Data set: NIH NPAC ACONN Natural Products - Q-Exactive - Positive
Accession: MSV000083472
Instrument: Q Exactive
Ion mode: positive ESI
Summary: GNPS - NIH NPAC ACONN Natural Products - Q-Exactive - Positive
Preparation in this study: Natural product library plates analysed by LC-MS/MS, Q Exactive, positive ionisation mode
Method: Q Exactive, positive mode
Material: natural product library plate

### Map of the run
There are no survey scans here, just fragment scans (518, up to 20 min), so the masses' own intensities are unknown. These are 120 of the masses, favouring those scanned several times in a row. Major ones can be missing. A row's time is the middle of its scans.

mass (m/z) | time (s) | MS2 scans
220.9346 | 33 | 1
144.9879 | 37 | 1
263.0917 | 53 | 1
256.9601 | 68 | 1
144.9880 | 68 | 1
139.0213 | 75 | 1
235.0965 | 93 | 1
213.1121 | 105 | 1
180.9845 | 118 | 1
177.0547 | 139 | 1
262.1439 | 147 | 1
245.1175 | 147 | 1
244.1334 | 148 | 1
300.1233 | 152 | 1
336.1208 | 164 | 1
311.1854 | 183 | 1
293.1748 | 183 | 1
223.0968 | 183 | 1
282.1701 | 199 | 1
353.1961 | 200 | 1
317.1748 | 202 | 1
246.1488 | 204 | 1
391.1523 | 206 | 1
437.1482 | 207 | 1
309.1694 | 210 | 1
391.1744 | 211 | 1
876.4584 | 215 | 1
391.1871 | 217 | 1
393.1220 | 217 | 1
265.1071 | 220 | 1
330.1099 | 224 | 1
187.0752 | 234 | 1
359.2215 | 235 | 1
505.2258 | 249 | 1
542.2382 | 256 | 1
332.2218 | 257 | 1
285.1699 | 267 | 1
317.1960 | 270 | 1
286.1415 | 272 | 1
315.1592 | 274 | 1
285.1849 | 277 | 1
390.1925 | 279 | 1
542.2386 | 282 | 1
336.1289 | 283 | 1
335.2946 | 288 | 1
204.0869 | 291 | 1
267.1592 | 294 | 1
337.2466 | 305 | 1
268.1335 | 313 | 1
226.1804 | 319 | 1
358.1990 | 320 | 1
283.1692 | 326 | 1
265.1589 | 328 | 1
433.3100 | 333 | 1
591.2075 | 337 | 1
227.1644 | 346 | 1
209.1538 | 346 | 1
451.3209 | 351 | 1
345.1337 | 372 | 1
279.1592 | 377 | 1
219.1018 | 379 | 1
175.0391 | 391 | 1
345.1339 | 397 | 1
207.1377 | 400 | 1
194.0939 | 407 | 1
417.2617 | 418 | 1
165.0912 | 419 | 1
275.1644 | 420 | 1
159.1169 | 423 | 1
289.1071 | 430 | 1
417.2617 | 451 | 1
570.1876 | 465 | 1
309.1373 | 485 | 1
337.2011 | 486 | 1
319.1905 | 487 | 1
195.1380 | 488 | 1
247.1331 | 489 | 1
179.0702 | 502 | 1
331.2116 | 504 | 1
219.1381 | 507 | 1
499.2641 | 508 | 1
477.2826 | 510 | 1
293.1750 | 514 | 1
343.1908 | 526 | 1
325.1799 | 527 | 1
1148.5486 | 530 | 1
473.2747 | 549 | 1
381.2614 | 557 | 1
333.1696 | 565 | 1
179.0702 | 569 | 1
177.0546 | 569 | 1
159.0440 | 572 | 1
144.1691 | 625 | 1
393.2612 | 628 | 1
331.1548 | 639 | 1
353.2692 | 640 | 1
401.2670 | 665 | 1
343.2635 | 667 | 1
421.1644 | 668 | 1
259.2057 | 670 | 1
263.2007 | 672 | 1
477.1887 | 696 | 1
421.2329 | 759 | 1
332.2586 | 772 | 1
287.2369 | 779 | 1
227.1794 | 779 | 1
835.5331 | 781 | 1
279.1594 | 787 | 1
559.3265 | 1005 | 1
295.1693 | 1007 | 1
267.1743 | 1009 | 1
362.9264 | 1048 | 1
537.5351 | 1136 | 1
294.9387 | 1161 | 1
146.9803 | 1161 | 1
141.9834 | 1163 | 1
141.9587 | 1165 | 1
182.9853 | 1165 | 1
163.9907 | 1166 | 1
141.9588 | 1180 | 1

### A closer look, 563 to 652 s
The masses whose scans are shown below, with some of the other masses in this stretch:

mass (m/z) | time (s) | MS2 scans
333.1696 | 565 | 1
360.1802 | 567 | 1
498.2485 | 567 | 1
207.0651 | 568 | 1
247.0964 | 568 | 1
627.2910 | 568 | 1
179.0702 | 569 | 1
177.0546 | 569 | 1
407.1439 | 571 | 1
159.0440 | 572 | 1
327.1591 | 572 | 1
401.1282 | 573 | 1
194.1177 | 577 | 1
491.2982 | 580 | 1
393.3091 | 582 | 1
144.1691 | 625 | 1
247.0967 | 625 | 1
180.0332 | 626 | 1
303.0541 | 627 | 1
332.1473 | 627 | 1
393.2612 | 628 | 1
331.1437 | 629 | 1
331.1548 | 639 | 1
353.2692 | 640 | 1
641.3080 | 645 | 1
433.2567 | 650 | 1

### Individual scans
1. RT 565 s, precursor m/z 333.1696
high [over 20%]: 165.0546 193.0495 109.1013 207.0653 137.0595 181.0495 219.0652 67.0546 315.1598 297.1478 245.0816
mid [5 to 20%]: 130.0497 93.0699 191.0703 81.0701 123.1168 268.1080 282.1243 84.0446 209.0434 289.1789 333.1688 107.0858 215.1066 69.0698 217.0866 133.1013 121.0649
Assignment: The ion is C19H25O5+. (p = 1.00).
Peaks:
  67.0546 C5H7+
  69.0698 C5H9+
  81.0701 C6H9+
  93.0699 C7H9+
  107.0858 C8H11+
  109.1013 C8H13+
  121.0649 C8H9O+
  123.1168 C9H15+
  133.1013 C10H13+
  137.0595 C8H9O2+
  165.0546 C9H9O3+
  181.0495 C9H9O4+
  191.0703 C11H11O3+
  193.0495 C10H9O4+
  207.0653 C11H11O4+
  215.1066 C14H15O2+
  217.0866 C13H13O3+
  219.0652 C12H11O4+
  245.0816 C14H13O4+ loss of C5H12O
  289.1789 C18H25O3+ loss of CO2
  297.1478 C19H21O3+ loss of 2 H2O
  315.1598 C19H23O4+ loss of H2O
  333.1688 C19H25O5+ (precursor)

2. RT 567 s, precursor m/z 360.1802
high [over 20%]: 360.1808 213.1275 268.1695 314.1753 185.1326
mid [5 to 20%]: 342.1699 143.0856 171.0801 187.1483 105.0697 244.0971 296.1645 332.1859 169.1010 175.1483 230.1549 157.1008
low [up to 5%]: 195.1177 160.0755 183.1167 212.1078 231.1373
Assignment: The ion is C20H26NO5+. (p = 0.99).
Peaks:
  105.0697 C8H9+
  143.0856 C11H11+
  157.1008 C12H13+
  160.0755 C10H10NO+
  169.1010 C13H13+
  171.0801 C12H11O+
  175.1483 C13H19+
  183.1167 C14H15+
  185.1326 C14H17+
  187.1483 C14H19+
  195.1177 C15H15+
  212.1078 C14H14NO+
  213.1275 C15H17O+
  230.1549 C15H20NO+
  231.1373 C15H19O2+
  244.0971 C14H14NO3+
  268.1695 C18H22NO+ loss of C2H4O4
  296.1645 C19H22NO2+ loss of CH2O2 + H2O
  314.1753 C19H24NO3+ loss of CH2O2
  332.1859 C19H26NO4+ loss of CO
  342.1699 C20H24NO4+ loss of H2O
  360.1808 C20H26NO5+ (precursor)

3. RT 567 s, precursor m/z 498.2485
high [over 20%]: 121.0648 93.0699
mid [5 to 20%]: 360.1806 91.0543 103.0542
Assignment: Formula candidates: C28H36NO7+ 0.89. If C28H36NO7+: fragment formulas: 360.1806 C20H26NO5+, 121.0648 C8H9O+, 103.0542 C8H7+, 93.0699 C7H9+, 91.0543 C7H7+. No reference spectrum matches.

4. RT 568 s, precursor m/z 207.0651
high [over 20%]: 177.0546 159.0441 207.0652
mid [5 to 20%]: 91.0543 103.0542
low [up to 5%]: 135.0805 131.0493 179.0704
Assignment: The ion is C11H11O4+. (p = 1.00).
Peaks:
  91.0543 C7H7+
  103.0542 C8H7+
  131.0493 C9H7O+ loss of C2H4O3
  135.0805 C9H11O+ loss of C2O3
  159.0441 C10H7O2+ loss of CH4O2
  177.0546 C10H9O3+ loss of CH2O
  179.0704 C10H11O3+ loss of CO
  207.0652 C11H11O4+ (precursor)

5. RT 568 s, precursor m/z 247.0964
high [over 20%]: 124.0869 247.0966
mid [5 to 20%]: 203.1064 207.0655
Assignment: Mass differences fit CO2 to 203.1064. Low-mass fragments fit 124.0869 C6H10N3+. Formula: undetermined. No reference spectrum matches.

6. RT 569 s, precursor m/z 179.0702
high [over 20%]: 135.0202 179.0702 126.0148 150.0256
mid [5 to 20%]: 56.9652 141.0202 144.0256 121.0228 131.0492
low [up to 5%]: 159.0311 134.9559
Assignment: Tentative composition C10H11O3+. The call may need more than this one scan. Much of the strong signal is not assigned to this ion.

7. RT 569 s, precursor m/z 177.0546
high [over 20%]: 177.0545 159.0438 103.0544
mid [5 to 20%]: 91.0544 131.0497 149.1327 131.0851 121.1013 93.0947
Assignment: The ion is C10H9O3+. (p = 0.99).
Peaks:
  91.0544 C7H7+ loss of C3H2O3
  103.0544 C8H7+ loss of C2H2O3
  131.0497 C9H7O+ loss of CH2O2
  159.0438 C10H7O2+ loss of H2O
  177.0545 C10H9O3+ (precursor)

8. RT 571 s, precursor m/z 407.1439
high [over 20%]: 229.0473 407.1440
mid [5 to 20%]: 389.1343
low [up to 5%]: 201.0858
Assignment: Mass differences fit H2O to 389.1343. Formula: undetermined. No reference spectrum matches.

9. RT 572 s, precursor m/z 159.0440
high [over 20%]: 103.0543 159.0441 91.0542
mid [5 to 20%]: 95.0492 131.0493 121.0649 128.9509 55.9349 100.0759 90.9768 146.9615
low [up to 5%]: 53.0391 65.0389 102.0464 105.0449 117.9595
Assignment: Likely formula C10H6O2 ([M+H]+, ion C10H7O2+). (p = 0.81).
Peaks:
  103.0543 C8H7+ loss of C2O2
  131.0493 C9H7O+ loss of CO
  159.0441 C10H7O2+ (precursor)

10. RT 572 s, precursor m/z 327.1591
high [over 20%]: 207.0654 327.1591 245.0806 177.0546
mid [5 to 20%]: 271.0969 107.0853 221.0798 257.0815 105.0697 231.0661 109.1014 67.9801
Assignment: The ion is C20H23O4+. (p = 0.98). Likely class: Isocoumarans.
Peaks:
  105.0697 C8H9+
  107.0853 C8H11+
  109.1014 C8H13+
  177.0546 C10H9O3+
  207.0654 C11H11O4+
  231.0661 C13H11O4+ loss of C7H12
  245.0806 C14H13O4+ loss of C6H10
  257.0815 C15H13O4+ loss of C5H10
  271.0969 C16H15O4+ loss of C4H8
  327.1591 C20H23O4+ (precursor)

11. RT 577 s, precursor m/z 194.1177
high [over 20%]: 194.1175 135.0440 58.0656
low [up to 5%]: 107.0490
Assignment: Tentatively (4-carboxyphenyl)methyl-trimethylazanium, C[N+](C)(C)Cc1ccc(C(=O)O)cc1 (C11H16NO2, [M]+). (p = 0.58).
Candidates for C11H16NO2 [M]+, with the chance of each:
  0.58 (4-carboxyphenyl)methyl-trimethylazanium, C[N+](C)(C)Cc1ccc(C(=O)O)cc1
  0.06 (3-carboxyphenyl)methyl-trimethylazanium, C[N+](C)(C)Cc1cccc(C(=O)O)c1
  0.36 not listed
Peaks:
  58.0656 C3H8N+
  107.0490 C7H7O+ loss of C4H9NO
  135.0440 C8H7O2+ loss of C3H9N
  194.1175 C11H16NO2+ (precursor)

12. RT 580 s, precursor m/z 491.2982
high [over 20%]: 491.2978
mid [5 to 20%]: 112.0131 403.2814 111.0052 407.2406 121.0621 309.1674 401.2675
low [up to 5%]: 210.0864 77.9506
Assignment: Tentative composition C26H44NaO7+. (p = 0.71).
Peaks:
  111.0052 C3H4NaO3+
  121.0621 C6H10NaO+
  309.1674 C15H26NaO5+
  403.2814 C23H40NaO4+ loss of C3H4O3
  407.2406 C21H36NaO6+ loss of C5H8O
  491.2978 C26H44NaO7+ (precursor)

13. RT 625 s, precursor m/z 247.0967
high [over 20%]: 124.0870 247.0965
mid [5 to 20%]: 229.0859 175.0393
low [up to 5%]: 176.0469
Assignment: Mass differences fit H2O to 229.0859. Low-mass fragments fit 124.0870 C6H10N3+. Formula: undetermined. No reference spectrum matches.

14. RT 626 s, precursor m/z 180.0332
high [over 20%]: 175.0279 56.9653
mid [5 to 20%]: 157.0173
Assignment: Probably not a sample metabolite as such: calcium adduct ion, CaC7H10NO2+. (p = 0.60)

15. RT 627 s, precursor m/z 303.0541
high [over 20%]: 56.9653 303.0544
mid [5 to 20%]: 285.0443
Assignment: Reads as inorganic or metal-containing ion. (p = 0.65)

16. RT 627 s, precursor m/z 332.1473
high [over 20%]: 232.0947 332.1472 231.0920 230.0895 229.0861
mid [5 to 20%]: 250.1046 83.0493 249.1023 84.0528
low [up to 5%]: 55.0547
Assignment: Tentative composition C16H23NNaO5+. (p = 0.84).
Peaks:
  55.0547 C4H7+
  83.0493 C5H7O+
  229.0861 C14H13O3+
  232.0947 C11H15NNaO3+
  250.1046 C11H17NNaO4+ loss of C5H6O
  332.1472 C16H23NNaO5+ (precursor)

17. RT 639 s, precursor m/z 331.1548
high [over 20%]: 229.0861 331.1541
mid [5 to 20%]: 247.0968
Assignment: Tentative composition C19H23O5+. (p = 0.64).
Candidates for C19H22O5 [M+H]+, with the chance of each:
  0.10 CCCCC(=O)OC1Cc2cc3ccc(=O)oc3cc2OC1(C)C
  0.04 CC(C)CC(=O)OC1Cc2cc3ccc(=O)oc3cc2OC1(C)C
  0.86 not listed
Peaks:
  229.0861 C14H13O3+
  247.0968 C14H15O4+ loss of C5H8O
  331.1541 C19H23O5+ (precursor)

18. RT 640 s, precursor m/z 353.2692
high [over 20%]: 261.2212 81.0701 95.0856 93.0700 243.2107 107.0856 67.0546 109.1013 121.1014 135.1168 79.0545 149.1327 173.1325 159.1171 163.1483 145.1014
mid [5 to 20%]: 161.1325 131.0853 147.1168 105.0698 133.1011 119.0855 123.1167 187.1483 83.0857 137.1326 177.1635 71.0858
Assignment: [M+H]+ of MG 18:3, C21H36O4. (p = 0.93).
Peaks:
  67.0546 C5H7+
  71.0858 C5H11+
  79.0545 C6H7+
  81.0701 C6H9+
  83.0857 C6H11+
  93.0700 C7H9+
  95.0856 C7H11+
  105.0698 C8H9+
  107.0856 C8H11+
  109.1013 C8H13+
  119.0855 C9H11+
  121.1014 C9H13+
  123.1167 C9H15+
  131.0853 C10H11+
  133.1011 C10H13+
  135.1168 C10H15+
  137.1326 C10H17+
  145.1014 C11H13+
  147.1168 C11H15+
  149.1327 C11H17+
  159.1171 C12H15+
  161.1325 C12H17+
  163.1483 C12H19+
  173.1325 C13H17+
  177.1635 C13H21+
  187.1483 C14H19+
  243.2107 C18H27+
  261.2212 C18H29O+ loss of C3H8O3

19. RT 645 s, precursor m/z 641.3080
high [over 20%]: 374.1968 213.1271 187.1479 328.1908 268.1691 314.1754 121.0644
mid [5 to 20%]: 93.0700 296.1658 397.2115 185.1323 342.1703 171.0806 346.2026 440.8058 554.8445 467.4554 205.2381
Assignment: The ion is C34H45N2O10+. (p = 0.99). Likely class: Carboxylic acids and derivatives.
Peaks:
  93.0700 C7H9+
  121.0644 C8H9O+
  171.0806 C12H11O+
  185.1323 C14H17+
  187.1479 C14H19+
  213.1271 C15H17O+
  268.1691 C18H22NO+
  314.1754 C19H24NO3+
  328.1908 C20H26NO3+
  342.1703 C20H24NO4+
  374.1968 C21H28NO5+
  397.2115 C23H29N2O4+

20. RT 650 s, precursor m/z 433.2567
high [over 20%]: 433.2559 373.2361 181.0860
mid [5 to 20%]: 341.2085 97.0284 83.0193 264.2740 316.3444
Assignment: Tentative composition C23H38NaO6+. (p = 0.71).
Candidates for C23H38O6 [M+Na]+, with the chance of each:
  0.17 COC1CCC2(C)OCC(C)C3CC(C)C(OC(C)=O)C4C(CC1(C)O)OC2C34
  0.83 not listed
Peaks:
  97.0284 C5H5O2+
  181.0860 C10H13O3+
  341.2085 C20H30NaO3+ loss of C3H8O3
  373.2361 C21H34NaO4+ loss of C2H4O2
  433.2559 C23H38NaO6+ (precursor)

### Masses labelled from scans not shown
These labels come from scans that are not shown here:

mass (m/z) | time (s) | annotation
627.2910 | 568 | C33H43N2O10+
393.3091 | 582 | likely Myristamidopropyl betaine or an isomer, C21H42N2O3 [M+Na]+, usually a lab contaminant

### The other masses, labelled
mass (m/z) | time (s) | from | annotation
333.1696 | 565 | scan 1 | C19H25O5+
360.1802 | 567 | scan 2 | C20H26NO5+
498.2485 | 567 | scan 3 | unknown
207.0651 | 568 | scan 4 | C11H11O4+
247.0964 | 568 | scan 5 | unknown
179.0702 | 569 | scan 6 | tentatively C10H11O3+ (the spectrum may be mixed)
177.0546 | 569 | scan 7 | C10H9O3+
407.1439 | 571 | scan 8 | unknown
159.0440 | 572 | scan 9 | probably C10H6O2 [M+H]+
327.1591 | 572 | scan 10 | C20H23O4+
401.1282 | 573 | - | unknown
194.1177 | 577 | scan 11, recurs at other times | tentatively (4-carboxyphenyl)methyl-trimethylazanium, C11H16NO2 [M]+, usually a lab contaminant (perhaps background, or a peak's tail)
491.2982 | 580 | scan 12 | tentatively C26H44NaO7+
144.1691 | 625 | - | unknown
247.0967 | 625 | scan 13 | unknown
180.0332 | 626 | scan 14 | probably a calcium adduct ion
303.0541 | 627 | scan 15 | probably an inorganic or metal-containing ion
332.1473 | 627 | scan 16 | tentatively C16H23NNaO5+
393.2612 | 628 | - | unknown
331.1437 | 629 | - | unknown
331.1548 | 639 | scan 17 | tentatively C19H23O5+
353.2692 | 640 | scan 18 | MG 18:3, C21H36O4 [M+H]+
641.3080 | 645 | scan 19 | C34H45N2O10+
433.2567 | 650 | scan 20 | tentatively C23H38NaO6+